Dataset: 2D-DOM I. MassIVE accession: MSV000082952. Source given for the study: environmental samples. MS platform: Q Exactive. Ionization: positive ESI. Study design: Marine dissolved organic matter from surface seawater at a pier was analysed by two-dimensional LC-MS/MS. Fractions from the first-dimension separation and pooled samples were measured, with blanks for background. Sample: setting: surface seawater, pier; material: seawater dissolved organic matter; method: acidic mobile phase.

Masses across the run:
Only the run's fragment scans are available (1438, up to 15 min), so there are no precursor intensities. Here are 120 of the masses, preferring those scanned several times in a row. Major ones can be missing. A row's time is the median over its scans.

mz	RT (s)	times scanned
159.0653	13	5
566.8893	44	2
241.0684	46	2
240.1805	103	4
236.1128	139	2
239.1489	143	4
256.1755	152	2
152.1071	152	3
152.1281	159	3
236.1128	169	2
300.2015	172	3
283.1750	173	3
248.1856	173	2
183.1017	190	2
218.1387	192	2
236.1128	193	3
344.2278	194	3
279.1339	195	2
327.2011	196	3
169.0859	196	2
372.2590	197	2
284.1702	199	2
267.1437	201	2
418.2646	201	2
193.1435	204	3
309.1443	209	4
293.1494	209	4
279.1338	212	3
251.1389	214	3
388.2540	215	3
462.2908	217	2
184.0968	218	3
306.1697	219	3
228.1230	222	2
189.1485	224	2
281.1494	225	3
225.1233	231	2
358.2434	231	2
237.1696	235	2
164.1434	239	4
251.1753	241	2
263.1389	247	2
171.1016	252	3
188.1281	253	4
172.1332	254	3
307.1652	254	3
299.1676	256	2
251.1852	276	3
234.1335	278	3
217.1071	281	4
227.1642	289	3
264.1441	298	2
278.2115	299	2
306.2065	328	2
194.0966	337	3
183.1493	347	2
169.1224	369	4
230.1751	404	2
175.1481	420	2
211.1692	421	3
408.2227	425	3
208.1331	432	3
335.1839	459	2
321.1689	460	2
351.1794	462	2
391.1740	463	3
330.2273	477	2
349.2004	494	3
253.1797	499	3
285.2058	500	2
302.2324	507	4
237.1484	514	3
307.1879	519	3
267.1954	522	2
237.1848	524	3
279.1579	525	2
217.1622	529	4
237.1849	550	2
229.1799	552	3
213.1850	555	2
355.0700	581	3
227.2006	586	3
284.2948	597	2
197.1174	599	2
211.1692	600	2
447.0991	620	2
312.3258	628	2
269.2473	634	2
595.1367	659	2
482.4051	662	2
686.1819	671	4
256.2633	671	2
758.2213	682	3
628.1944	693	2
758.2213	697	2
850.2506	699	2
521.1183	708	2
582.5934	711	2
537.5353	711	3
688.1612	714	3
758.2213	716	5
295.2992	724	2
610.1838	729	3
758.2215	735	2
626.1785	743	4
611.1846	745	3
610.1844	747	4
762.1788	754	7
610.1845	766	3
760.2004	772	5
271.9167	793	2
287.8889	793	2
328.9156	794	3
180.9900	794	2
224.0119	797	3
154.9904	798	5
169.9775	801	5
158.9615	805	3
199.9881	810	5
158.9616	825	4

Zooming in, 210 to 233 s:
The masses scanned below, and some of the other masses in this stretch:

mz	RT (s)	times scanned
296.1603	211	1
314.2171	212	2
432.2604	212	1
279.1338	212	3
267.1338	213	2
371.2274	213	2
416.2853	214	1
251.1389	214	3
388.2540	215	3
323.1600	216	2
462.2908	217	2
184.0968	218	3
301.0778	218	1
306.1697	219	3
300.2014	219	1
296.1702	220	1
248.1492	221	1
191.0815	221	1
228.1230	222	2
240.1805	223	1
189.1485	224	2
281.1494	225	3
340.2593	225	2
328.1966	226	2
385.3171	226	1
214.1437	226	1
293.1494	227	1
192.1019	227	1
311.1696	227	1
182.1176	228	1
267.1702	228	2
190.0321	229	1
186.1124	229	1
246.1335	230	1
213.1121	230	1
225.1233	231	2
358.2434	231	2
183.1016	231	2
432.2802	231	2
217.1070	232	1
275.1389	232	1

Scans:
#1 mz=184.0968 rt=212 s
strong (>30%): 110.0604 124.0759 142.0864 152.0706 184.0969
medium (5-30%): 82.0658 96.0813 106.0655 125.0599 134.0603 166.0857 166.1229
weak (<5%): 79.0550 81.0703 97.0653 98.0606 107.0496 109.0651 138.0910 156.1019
Likely formula C9H13NO3 ([M+H]+, ion C9H14NO3+).
Fragment ions: m/z 184.0969 C9H14NO3+ precursor | m/z 166.0857 C9H12NO2+ loss of H2O | m/z 156.1019 C8H14NO2+ loss of CO | m/z 152.0706 C8H10NO2+ loss of CH4O | m/z 142.0864 C7H12NO2+ loss of C2H2O | m/z 134.0603 C8H8NO+ | m/z 125.0599 C7H9O2+ loss of C2H5NO | m/z 124.0759 C7H10NO+ loss of C2H4O2 | m/z 110.0604 C6H8NO+ loss of C3H6O2 | m/z 106.0655 C7H8N+ loss of C2H6O3 | m/z 96.0813 C6H10N+ loss of C3H4O3 | m/z 82.0658 C5H8N+

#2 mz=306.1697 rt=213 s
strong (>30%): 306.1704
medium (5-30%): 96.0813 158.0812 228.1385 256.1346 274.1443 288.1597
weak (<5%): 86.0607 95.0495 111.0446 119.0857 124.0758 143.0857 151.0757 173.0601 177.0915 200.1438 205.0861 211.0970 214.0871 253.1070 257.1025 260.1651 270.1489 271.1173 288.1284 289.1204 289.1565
Likely formula C17H23NO4 ([M+H]+, ion C17H24NO4+).
Fragment ions: m/z 306.1704 C17H24NO4+ precursor | m/z 288.1597 C17H22NO3+ loss of H2O | m/z 274.1443 C16H20NO3+ loss of CH4O | m/z 270.1489 C17H20NO2+ loss of 2 H2O | m/z 260.1651 C16H22NO2+ loss of CH2O2 | m/z 256.1346 C16H18NO2+ | m/z 228.1385 C15H18NO+ loss of C2H6O3 | m/z 211.0970 C11H15O4+ loss of C6H9N | m/z 205.0861 C12H13O3+ | m/z 200.1438 C14H18N+ | m/z 177.0915 C11H13O2+ | m/z 173.0601 C11H9O2+ | m/z 158.0812 C7H12NO3+ | m/z 151.0757 C9H11O2+ | m/z 143.0857 C11H11+ | m/z 124.0758 C7H10NO+ | m/z 119.0857 C9H11+ | m/z 111.0446 C6H7O2+ | m/z 96.0813 C6H10N+ | m/z 95.0495 C6H7O+ | m/z 86.0607 C4H8NO+

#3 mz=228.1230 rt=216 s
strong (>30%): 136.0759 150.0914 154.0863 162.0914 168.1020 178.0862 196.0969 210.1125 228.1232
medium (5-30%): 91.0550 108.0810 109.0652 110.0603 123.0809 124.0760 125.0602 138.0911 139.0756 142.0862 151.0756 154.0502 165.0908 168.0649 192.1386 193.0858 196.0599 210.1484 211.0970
The ion is C11H18NO4+.
Fragment ions: m/z 228.1232 C11H18NO4+ precursor | m/z 211.0970 C11H15O4+ loss of NH3 | m/z 210.1125 C11H16NO3+ loss of H2O | m/z 196.0969 C10H14NO3+ loss of CH4O | m/z 193.0858 C11H13O3+ loss of H2O + NH3 | m/z 178.0862 C10H12NO2+ | m/z 168.1020 C9H14NO2+ loss of C2H4O2 | m/z 168.0649 C8H10NO3+ loss of C3H8O | m/z 165.0908 C10H13O2+ loss of CH5NO2 | m/z 162.0914 C10H12NO+ | m/z 154.0863 C8H12NO2+ loss of C3H6O2 | m/z 154.0502 C7H8NO3+ loss of C4H10O | m/z 151.0756 C9H11O2+ loss of C2H7NO2 | m/z 150.0914 C9H12NO+ loss of C2H6O3 | m/z 142.0862 C7H12NO2+ loss of C4H6O2 | m/z 139.0756 C8H11O2+ loss of C3H7NO2 | m/z 138.0911 C8H12NO+ loss of C3H6O3 | m/z 136.0759 C8H10NO+ loss of C3H8O3 | m/z 125.0602 C7H9O2+ | m/z 124.0760 C7H10NO+ | m/z 123.0809 C8H11O+ | m/z 110.0603 C6H8NO+ | m/z 109.0652 C7H9O+ | m/z 108.0810 C7H10N+ | m/z 91.0550 C7H7+

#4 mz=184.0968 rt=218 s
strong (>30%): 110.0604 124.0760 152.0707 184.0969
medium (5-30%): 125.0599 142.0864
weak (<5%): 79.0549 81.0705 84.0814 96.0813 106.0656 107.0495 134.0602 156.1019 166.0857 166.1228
The ion is C9H14NO3+.
Fragment ions: m/z 184.0969 C9H14NO3+ precursor | m/z 166.0857 C9H12NO2+ loss of H2O | m/z 152.0707 C8H10NO2+ loss of CH4O | m/z 142.0864 C7H12NO2+ loss of C2H2O | m/z 125.0599 C7H9O2+ loss of C2H5NO | m/z 124.0760 C7H10NO+ loss of C2H4O2 | m/z 110.0604 C6H8NO+ loss of C3H6O2 | m/z 96.0813 C6H10N+ loss of C3H4O3 | m/z 81.0705 C6H9+

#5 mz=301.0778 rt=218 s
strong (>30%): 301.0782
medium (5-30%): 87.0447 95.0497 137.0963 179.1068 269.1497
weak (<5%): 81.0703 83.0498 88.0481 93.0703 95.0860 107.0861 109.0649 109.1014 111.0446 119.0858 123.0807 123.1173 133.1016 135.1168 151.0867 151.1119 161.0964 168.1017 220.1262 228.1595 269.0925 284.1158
Low-mass fragments fit 151.0867 C8H11N2O+, 137.0963 C9H13O+, 109.0649 C7H9O+, 95.0860 C7H11+, 95.0497 C6H7O+, 93.0703 C7H9+, 87.0447 C4H7O2+, 83.0498 C5H7O+, 81.0703 C6H9+. Formula: undetermined. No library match.

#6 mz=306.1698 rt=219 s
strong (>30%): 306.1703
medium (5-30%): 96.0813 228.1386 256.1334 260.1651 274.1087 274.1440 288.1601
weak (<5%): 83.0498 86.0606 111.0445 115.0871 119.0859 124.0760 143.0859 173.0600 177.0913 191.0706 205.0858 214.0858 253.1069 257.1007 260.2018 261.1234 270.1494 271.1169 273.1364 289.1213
Likely formula C17H23NO4 ([M+H]+, ion C17H24NO4+).
Fragment ions: m/z 306.1703 C17H24NO4+ precursor | m/z 288.1601 C17H22NO3+ loss of H2O | m/z 274.1440 C16H20NO3+ loss of CH4O | m/z 270.1494 C17H20NO2+ loss of 2 H2O | m/z 260.1651 C16H22NO2+ loss of CH2O2 | m/z 256.1334 C16H18NO2+ | m/z 228.1386 C15H18NO+ loss of C2H6O3 | m/z 205.0858 C12H13O3+ | m/z 191.0706 C11H11O3+ | m/z 177.0913 C11H13O2+ | m/z 173.0600 C11H9O2+ | m/z 143.0859 C11H11+ | m/z 124.0760 C7H10NO+ | m/z 119.0859 C9H11+ | m/z 111.0445 C6H7O2+ | m/z 96.0813 C6H10N+ | m/z 86.0606 C4H8NO+ | m/z 83.0498 C5H7O+

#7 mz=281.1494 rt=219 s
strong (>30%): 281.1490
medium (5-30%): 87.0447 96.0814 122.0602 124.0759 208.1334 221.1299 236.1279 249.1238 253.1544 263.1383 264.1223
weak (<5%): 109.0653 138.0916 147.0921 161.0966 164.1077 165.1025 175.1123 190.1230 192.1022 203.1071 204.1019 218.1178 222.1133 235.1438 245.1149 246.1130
The ion is C14H21N2O4+.
Fragment ions: m/z 281.1490 C14H21N2O4+ precursor | m/z 253.1544 C13H21N2O3+ loss of CO | m/z 249.1238 C13H17N2O3+ loss of CH4O | m/z 246.1130 C14H16NO3+ loss of H2O + NH3 | m/z 236.1279 C13H18NO3+ loss of CH3NO | m/z 235.1438 C13H19N2O2+ loss of CH2O2 | m/z 222.1133 C12H16NO3+ loss of C2H5NO | m/z 221.1299 C12H17N2O2+ loss of C2H4O2 | m/z 218.1178 C13H16NO2+ loss of CH5NO2 | m/z 208.1334 C12H18NO2+ loss of C2H3NO2 | m/z 204.1019 C12H14NO2+ loss of C2H7NO2 | m/z 203.1071 C13H15O2+ loss of CH6N2O2 | m/z 192.1022 C11H14NO2+ loss of C3H7NO2 | m/z 190.1230 C12H16NO+ loss of C2H5NO3 | m/z 175.1123 C12H15O+ | m/z 165.1025 C9H13N2O+ | m/z 164.1077 C10H14NO+ | m/z 161.0966 C11H13O+ | m/z 147.0921 C9H11N2+ | m/z 138.0916 C8H12NO+ | m/z 124.0759 C7H10NO+ | m/z 122.0602 C7H8NO+ | m/z 109.0653 C7H9O+ | m/z 96.0814 C6H10N+ | m/z 87.0447 C4H7O2+

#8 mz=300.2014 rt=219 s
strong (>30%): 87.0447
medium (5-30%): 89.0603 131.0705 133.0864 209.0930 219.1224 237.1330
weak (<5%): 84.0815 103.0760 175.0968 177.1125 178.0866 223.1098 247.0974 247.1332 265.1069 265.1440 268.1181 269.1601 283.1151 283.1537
[M+NH4]+ of C12H26O7; best candidate, uncertain: Hexaethylene glycol, OCCOCCOCCOCCOCCOCCO.
Fragment ions: m/z 237.1330 C10H21O6+ | m/z 219.1224 C10H19O5+ | m/z 133.0864 C6H13O3+ | m/z 131.0705 C6H11O3+ | m/z 89.0603 C4H9O2+ | m/z 87.0447 C4H7O2+
Possible structures for C12H26O7 [M+NH4]+ (probability): Hexaethylene glycol, OCCOCCOCCOCCOCCOCCO: 0.58 | something else: 0.42

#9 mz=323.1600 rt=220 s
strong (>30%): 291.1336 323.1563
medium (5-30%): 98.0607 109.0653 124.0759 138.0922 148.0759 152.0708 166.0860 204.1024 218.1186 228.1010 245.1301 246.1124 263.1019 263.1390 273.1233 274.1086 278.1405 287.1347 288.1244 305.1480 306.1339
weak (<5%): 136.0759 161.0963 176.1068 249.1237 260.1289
Losses from the precursor: NH3 to 306.1339, CH4O to 291.1336, H2O + NH3 to 288.1244, C2H4O2 to 263.1390. Low-mass fragments fit 152.0708 C8H10NO2+, 138.0922 C8H12NO+, 136.0759 C8H10NO+, 124.0759 C7H10NO+, 109.0653 C7H9O+, 98.0607 C5H8NO+. Formula: undetermined. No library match.

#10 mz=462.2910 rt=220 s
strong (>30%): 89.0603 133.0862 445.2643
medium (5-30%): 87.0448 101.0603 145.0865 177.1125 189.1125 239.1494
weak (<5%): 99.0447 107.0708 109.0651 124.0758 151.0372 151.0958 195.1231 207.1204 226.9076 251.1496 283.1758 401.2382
Likely formula C19H40O11 ([M+NH4]+, ion C19H44NO11+). Likely class: Glycerolipids.
Fragment ions: m/z 445.2643 C19H41O11+ loss of NH3 | m/z 401.2382 C17H37O10+ loss of C2H7NO | m/z 283.1758 C12H27O7+ | m/z 239.1494 C10H23O6+ | m/z 195.1231 C8H19O5+ | m/z 189.1125 C9H17O4+ | m/z 177.1125 C8H17O4+ | m/z 145.0865 C7H13O3+ | m/z 133.0862 C6H13O3+ | m/z 101.0603 C5H9O2+ | m/z 99.0447 C5H7O2+ | m/z 89.0603 C4H9O2+ | m/z 87.0448 C4H7O2+
Possible structures for C19H40O11 [M+NH4]+ (probability): OCCOCCOCCOCCOCC(O)COCCOCCOCCOCCO (in silico): 0.06 | OCCOCCOCCOCCOCCOCC(O)COCCOCCOCCO (in silico): 0.05 | something else: 0.89

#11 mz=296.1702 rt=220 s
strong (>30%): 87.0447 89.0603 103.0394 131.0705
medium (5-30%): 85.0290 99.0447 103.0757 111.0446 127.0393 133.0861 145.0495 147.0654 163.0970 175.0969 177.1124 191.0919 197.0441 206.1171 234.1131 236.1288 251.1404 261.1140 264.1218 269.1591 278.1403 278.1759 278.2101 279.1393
Ion formula probably C12H26NO7+.
Fragment ions: m/z 269.1591 C11H25O7+ loss of HCN | m/z 206.1171 C12H16NO2+ | m/z 191.0919 C8H15O5+ | m/z 177.1124 C8H17O4+ | m/z 175.0969 C8H15O4+ | m/z 163.0970 C7H15O4+ | m/z 147.0654 C6H11O4+ | m/z 145.0495 C6H9O4+ | m/z 133.0861 C6H13O3+ | m/z 131.0705 C6H11O3+ | m/z 127.0393 C6H7O3+ | m/z 111.0446 C6H7O2+ | m/z 103.0757 C5H11O2+ | m/z 103.0394 C4H7O3+ | m/z 99.0447 C5H7O2+ | m/z 89.0603 C4H9O2+ | m/z 87.0447 C4H7O2+ | m/z 85.0290 C4H5O2+

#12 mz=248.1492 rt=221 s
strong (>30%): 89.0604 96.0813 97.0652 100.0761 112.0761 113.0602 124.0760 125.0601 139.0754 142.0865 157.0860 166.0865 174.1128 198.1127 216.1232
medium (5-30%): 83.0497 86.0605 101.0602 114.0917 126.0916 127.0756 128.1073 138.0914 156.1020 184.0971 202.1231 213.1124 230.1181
Likely formula C11H21NO5 ([M+H]+, ion C11H22NO5+).
Fragment ions: m/z 216.1232 C10H18NO4+ loss of CH4O | m/z 213.1124 C11H17O4+ loss of H2O + NH3 | m/z 198.1127 C10H16NO3+ | m/z 184.0971 C9H14NO3+ | m/z 174.1128 C8H16NO3+ loss of C3H6O2 | m/z 166.0865 C9H12NO2+ | m/z 157.0860 C8H13O3+ loss of C3H9NO2 | m/z 156.1020 C8H14NO2+ loss of C3H8O3 | m/z 142.0865 C7H12NO2+ | m/z 139.0754 C8H11O2+ | m/z 138.0914 C8H12NO+ | m/z 128.1073 C7H14NO+ | m/z 127.0756 C7H11O2+ | m/z 126.0916 C7H12NO+ | m/z 125.0601 C7H9O2+ | m/z 124.0760 C7H10NO+ | m/z 114.0917 C6H12NO+ | m/z 113.0602 C6H9O2+ | m/z 112.0761 C6H10NO+ | m/z 101.0602 C5H9O2+ | m/z 100.0761 C5H10NO+ | m/z 97.0652 C6H9O+ | m/z 96.0813 C6H10N+ | m/z 89.0604 C4H9O2+ | m/z 86.0605 C4H8NO+ | m/z 83.0497 C5H7O+

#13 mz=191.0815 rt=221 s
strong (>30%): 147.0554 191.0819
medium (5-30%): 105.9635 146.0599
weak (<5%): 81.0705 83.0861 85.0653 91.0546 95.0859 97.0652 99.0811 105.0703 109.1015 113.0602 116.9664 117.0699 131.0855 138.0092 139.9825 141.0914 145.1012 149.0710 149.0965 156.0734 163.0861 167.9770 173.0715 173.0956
Likely formula C10H10N2O2 ([M+H]+, ion C10H11N2O2+).
Fragment ions: m/z 191.0819 C10H11N2O2+ precursor | m/z 173.0715 C10H9N2O+ loss of H2O | m/z 163.0861 C9H11N2O+ loss of CO | m/z 149.0710 C8H9N2O+ loss of C2H2O | m/z 147.0554 C8H7N2O+ loss of C2H4O | m/z 146.0599 C9H8NO+ loss of CH3NO | m/z 117.0699 C9H9+ loss of CH2N2O2 | m/z 113.0602 C6H9O2+ loss of C4H2N2 | m/z 105.0703 C8H9+ loss of C2H2N2O2 | m/z 95.0859 C7H11+ loss of C3N2O2 | m/z 91.0546 C7H7+ | m/z 81.0705 C6H9+

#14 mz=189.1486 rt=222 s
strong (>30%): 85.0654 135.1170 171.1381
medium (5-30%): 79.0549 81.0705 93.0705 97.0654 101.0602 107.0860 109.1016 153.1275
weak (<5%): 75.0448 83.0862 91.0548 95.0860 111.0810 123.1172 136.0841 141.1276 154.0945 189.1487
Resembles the [M+H]+ spectrum of gamma-Decalactone (CCCCCCC1CCC(=O)O1, m/z 171.1380); the precursor differs by +H2O. (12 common, 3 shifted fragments) That gives C10H21O3+. The formula is firmer than the structure.
Fragment ions: m/z 189.1487 C10H21O3+ precursor | m/z 171.1381 C10H19O2+ loss of H2O | m/z 153.1275 C10H17O+ loss of 2 H2O | m/z 135.1170 C10H15+ loss of 3 H2O | m/z 111.0810 C7H11O+ | m/z 109.1016 C8H13+ | m/z 107.0860 C8H11+ | m/z 101.0602 C5H9O2+ loss of C5H12O | m/z 97.0654 C6H9O+ | m/z 95.0860 C7H11+ | m/z 93.0705 C7H9+ | m/z 91.0548 C7H7+ | m/z 85.0654 C5H9O+ | m/z 83.0862 C6H11+ | m/z 81.0705 C6H9+ | m/z 79.0549 C6H7+

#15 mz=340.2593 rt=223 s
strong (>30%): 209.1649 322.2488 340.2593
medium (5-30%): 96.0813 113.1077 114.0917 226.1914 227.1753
The ion is C18H34N3O3+. Likely class: Lactams.
Fragment ions: m/z 340.2593 C18H34N3O3+ precursor | m/z 322.2488 C18H32N3O2+ loss of H2O | m/z 227.1753 C12H23N2O2+ | m/z 226.1914 C12H24N3O+ | m/z 209.1649 C12H21N2O+ | m/z 114.0917 C6H12NO+ | m/z 113.1077 C6H13N2+ | m/z 96.0813 C6H10N+

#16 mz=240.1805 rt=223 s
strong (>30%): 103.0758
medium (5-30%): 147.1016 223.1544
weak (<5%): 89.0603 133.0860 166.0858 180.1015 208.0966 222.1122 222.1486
Best structure, with high confidence: Tetraglyme, COCCOCCOCCOCCOC (C10H22O5, [M+NH4]+). Likely class: Organooxygen compounds.
Fragment ions: m/z 223.1544 C10H23O5+ loss of NH3 | m/z 147.1016 C7H15O3+ (piece *CCOCCOCCOC) | m/z 103.0758 C5H11O2+ (piece *CCOCCOC)
Possible structures for C10H22O5 [M+NH4]+ (probability): Tetraglyme, COCCOCCOCCOCCOC: 0.96 | something else: 0.04

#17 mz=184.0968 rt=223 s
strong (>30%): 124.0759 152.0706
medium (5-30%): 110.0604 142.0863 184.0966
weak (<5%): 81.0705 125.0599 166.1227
The ion is C9H14NO3+.
Fragment ions: m/z 184.0966 C9H14NO3+ precursor | m/z 152.0706 C8H10NO2+ loss of CH4O | m/z 142.0863 C7H12NO2+ loss of C2H2O | m/z 124.0759 C7H10NO+ loss of C2H4O2 | m/z 110.0604 C6H8NO+ loss of C3H6O2

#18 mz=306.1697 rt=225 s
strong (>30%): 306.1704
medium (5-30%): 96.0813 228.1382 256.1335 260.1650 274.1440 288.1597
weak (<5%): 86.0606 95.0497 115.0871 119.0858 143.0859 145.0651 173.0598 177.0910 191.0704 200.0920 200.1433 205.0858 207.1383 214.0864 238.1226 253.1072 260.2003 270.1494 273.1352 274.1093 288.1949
Likely formula C17H23NO4 ([M+H]+, ion C17H24NO4+).
Fragment ions: m/z 306.1704 C17H24NO4+ precursor | m/z 288.1597 C17H22NO3+ loss of H2O | m/z 274.1440 C16H20NO3+ loss of CH4O | m/z 270.1494 C17H20NO2+ loss of 2 H2O | m/z 260.1650 C16H22NO2+ loss of CH2O2 | m/z 256.1335 C16H18NO2+ | m/z 238.1226 C16H16NO+ | m/z 228.1382 C15H18NO+ loss of C2H6O3 | m/z 207.1383 C13H19O2+ loss of C4H5NO2 | m/z 205.0858 C12H13O3+ | m/z 200.1433 C14H18N+ | m/z 200.0920 C9H14NO4+ | m/z 191.0704 C11H11O3+ | m/z 177.0910 C11H13O2+ | m/z 173.0598 C11H9O2+ | m/z 145.0651 C10H9O+ | m/z 143.0859 C11H11+ | m/z 119.0858 C9H11+ | m/z 96.0813 C6H10N+ | m/z 95.0497 C6H7O+ | m/z 86.0606 C4H8NO+

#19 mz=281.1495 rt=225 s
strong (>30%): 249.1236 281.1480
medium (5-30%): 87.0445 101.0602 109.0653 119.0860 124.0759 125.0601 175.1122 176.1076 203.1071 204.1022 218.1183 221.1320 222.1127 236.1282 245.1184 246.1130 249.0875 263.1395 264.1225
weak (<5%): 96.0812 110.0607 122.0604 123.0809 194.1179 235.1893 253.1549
Losses from the precursor: NH3 to 264.1225, H2O to 263.1395, CH4O to 249.1236, CH3NO to 236.1282. Low-mass fragments fit 125.0601 C7H9O2+, 124.0759 C7H10NO+, 123.0809 C8H11O+, 122.0604 C7H8NO+, 119.0860 C9H11+, 110.0607 C6H8NO+, 109.0653 C7H9O+, 101.0602 C5H9O2+, 96.0812 C6H10N+, 87.0445 C4H7O2+. Formula: undetermined. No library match.

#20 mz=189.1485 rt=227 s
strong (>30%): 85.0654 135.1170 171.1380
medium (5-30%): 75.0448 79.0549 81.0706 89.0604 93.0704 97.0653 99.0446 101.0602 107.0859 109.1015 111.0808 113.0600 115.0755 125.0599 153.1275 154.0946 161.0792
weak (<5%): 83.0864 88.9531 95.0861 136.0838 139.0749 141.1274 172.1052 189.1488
The ion is C10H21O3+.
Fragment ions: m/z 189.1488 C10H21O3+ precursor | m/z 171.1380 C10H19O2+ loss of H2O | m/z 153.1275 C10H17O+ loss of 2 H2O | m/z 135.1170 C10H15+ loss of 3 H2O | m/z 115.0755 C6H11O2+ loss of C4H10O | m/z 111.0808 C7H11O+ | m/z 109.1015 C8H13+ | m/z 107.0859 C8H11+ | m/z 101.0602 C5H9O2+ loss of C5H12O | m/z 99.0446 C5H7O2+ | m/z 97.0653 C6H9O+ | m/z 93.0704 C7H9+ | m/z 89.0604 C4H9O2+ | m/z 85.0654 C5H9O+ | m/z 81.0706 C6H9+ | m/z 79.0549 C6H7+ | m/z 75.0448 C3H7O2+

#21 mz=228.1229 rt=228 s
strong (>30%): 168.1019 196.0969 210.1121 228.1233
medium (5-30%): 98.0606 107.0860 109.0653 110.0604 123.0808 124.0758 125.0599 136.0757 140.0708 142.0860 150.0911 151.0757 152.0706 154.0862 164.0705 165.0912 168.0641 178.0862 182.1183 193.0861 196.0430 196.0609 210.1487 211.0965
The ion is C11H18NO4+.
Fragment ions: m/z 228.1233 C11H18NO4+ precursor | m/z 211.0965 C11H15O4+ loss of NH3 | m/z 210.1121 C11H16NO3+ loss of H2O | m/z 196.0969 C10H14NO3+ loss of CH4O | m/z 193.0861 C11H13O3+ loss of H2O + NH3 | m/z 182.1183 C10H16NO2+ loss of CH2O2 | m/z 178.0862 C10H12NO2+ | m/z 168.1019 C9H14NO2+ loss of C2H4O2 | m/z 165.0912 C10H13O2+ loss of CH5NO2 | m/z 164.0705 C9H10NO2+ | m/z 154.0862 C8H12NO2+ loss of C3H6O2 | m/z 152.0706 C8H10NO2+ loss of C3H8O2 | m/z 151.0757 C9H11O2+ loss of C2H7NO2 | m/z 150.0911 C9H12NO+ loss of C2H6O3 | m/z 142.0860 C7H12NO2+ loss of C4H6O2 | m/z 140.0708 C7H10NO2+ loss of C4H8O2 | m/z 136.0757 C8H10NO+ loss of C3H8O3 | m/z 125.0599 C7H9O2+ | m/z 124.0758 C7H10NO+ | m/z 123.0808 C8H11O+ | m/z 110.0604 C6H8NO+ | m/z 109.0653 C7H9O+ | m/z 107.0860 C8H11+ | m/z 98.0606 C5H8NO+

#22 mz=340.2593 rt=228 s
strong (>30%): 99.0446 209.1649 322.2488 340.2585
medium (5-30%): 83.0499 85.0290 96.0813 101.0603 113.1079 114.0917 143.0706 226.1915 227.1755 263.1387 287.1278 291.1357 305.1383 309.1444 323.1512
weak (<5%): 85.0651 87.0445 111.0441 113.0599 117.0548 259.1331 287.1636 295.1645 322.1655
The ion is C18H34N3O3+. Likely class: Lactams.
Fragment ions: m/z 340.2585 C18H34N3O3+ precursor | m/z 322.2488 C18H32N3O2+ loss of H2O | m/z 227.1755 C12H23N2O2+ | m/z 226.1915 C12H24N3O+ | m/z 209.1649 C12H21N2O+ | m/z 143.0706 C7H11O3+ | m/z 117.0548 C5H9O3+ | m/z 114.0917 C6H12NO+ | m/z 113.1079 C6H13N2+ | m/z 111.0441 C6H7O2+ | m/z 101.0603 C5H9O2+ | m/z 99.0446 C5H7O2+ | m/z 96.0813 C6H10N+ | m/z 85.0651 C5H9O+ | m/z 85.0290 C4H5O2+ | m/z 83.0499 C5H7O+

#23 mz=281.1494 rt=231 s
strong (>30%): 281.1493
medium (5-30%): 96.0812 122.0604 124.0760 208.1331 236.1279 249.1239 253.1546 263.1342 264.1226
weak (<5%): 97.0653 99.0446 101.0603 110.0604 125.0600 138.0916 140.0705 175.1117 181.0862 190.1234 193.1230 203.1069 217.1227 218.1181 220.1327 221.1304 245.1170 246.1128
The ion is C14H21N2O4+.
Fragment ions: m/z 281.1493 C14H21N2O4+ precursor | m/z 253.1546 C13H21N2O3+ loss of CO | m/z 249.1239 C13H17N2O3+ loss of CH4O | m/z 246.1128 C14H16NO3+ loss of H2O + NH3 | m/z 236.1279 C13H18NO3+ loss of CH3NO | m/z 220.1327 C13H18NO2+ loss of CH3NO2 | m/z 218.1181 C13H16NO2+ loss of CH5NO2 | m/z 208.1331 C12H18NO2+ loss of C2H3NO2 | m/z 203.1069 C13H15O2+ loss of CH6N2O2 | m/z 193.1230 C12H17O2+ loss of C2H4N2O2 | m/z 190.1234 C12H16NO+ loss of C2H5NO3 | m/z 181.0862 C10H13O3+ | m/z 175.1117 C12H15O+ | m/z 140.0705 C7H10NO2+ | m/z 138.0916 C8H12NO+ | m/z 125.0600 C7H9O2+ | m/z 124.0760 C7H10NO+ | m/z 122.0604 C7H8NO+ | m/z 110.0604 C6H8NO+ | m/z 101.0603 C5H9O2+ | m/z 99.0446 C5H7O2+ | m/z 97.0653 C6H9O+ | m/z 96.0812 C6H10N+

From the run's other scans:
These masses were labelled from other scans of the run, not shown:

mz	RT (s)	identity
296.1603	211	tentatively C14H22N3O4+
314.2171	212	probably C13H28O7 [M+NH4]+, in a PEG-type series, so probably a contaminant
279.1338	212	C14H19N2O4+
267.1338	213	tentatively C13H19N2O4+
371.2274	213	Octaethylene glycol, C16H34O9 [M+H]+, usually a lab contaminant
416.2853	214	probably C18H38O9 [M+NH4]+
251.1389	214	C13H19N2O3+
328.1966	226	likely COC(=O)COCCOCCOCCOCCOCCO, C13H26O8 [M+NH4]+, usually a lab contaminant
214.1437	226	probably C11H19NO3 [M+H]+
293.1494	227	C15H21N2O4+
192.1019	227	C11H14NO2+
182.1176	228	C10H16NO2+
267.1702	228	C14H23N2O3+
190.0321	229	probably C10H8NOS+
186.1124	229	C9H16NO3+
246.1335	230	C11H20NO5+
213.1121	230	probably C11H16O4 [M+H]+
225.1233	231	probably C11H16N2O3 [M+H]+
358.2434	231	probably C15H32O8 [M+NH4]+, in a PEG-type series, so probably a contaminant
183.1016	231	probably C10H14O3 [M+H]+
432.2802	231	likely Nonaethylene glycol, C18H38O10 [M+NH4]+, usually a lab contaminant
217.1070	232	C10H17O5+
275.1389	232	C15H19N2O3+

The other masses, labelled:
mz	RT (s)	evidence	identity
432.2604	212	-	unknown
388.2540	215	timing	probably [M+NH4]+ of the molecule that gives 371.2274 (Octaethylene glycol), usually a lab contaminant
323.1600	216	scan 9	unknown
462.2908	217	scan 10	probably C19H40O11 [M+NH4]+
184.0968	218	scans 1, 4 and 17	probably C9H13NO3 [M+H]+
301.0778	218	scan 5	unknown
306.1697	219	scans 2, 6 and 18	probably C17H23NO4 [M+H]+
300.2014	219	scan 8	tentatively Hexaethylene glycol, C12H26O7 [M+NH4]+, usually a lab contaminant
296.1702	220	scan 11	tentatively C12H26NO7+
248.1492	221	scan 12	probably C11H21NO5 [M+H]+
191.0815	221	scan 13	probably C10H10N2O2 [M+H]+
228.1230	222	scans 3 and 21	C11H18NO4+
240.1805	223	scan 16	Tetraglyme, C10H22O5 [M+NH4]+, usually a lab contaminant
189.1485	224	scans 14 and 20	C10H21O3+
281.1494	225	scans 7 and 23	C14H21N2O4+
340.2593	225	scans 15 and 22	C18H34N3O3+
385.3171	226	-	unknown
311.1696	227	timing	probably [M+H]+ of the molecule that gives 328.1966 (likely COC(=O)COCCOCCOCCOCCOCCO), usually a lab contaminant

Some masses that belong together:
- At 213 s, 2 masses probably come from one molecule, Octaethylene glycol (C16H34O9), usually a lab contaminant: 371.2274 [M+H]+ and 388.2540 [M+NH4]+.
- At 226 s, 2 masses probably come from one molecule, likely COC(=O)COCCOCCOCCOCCOCCO (C13H26O8), usually a lab contaminant: 328.1966 [M+NH4]+ and 311.1696 [M+H]+.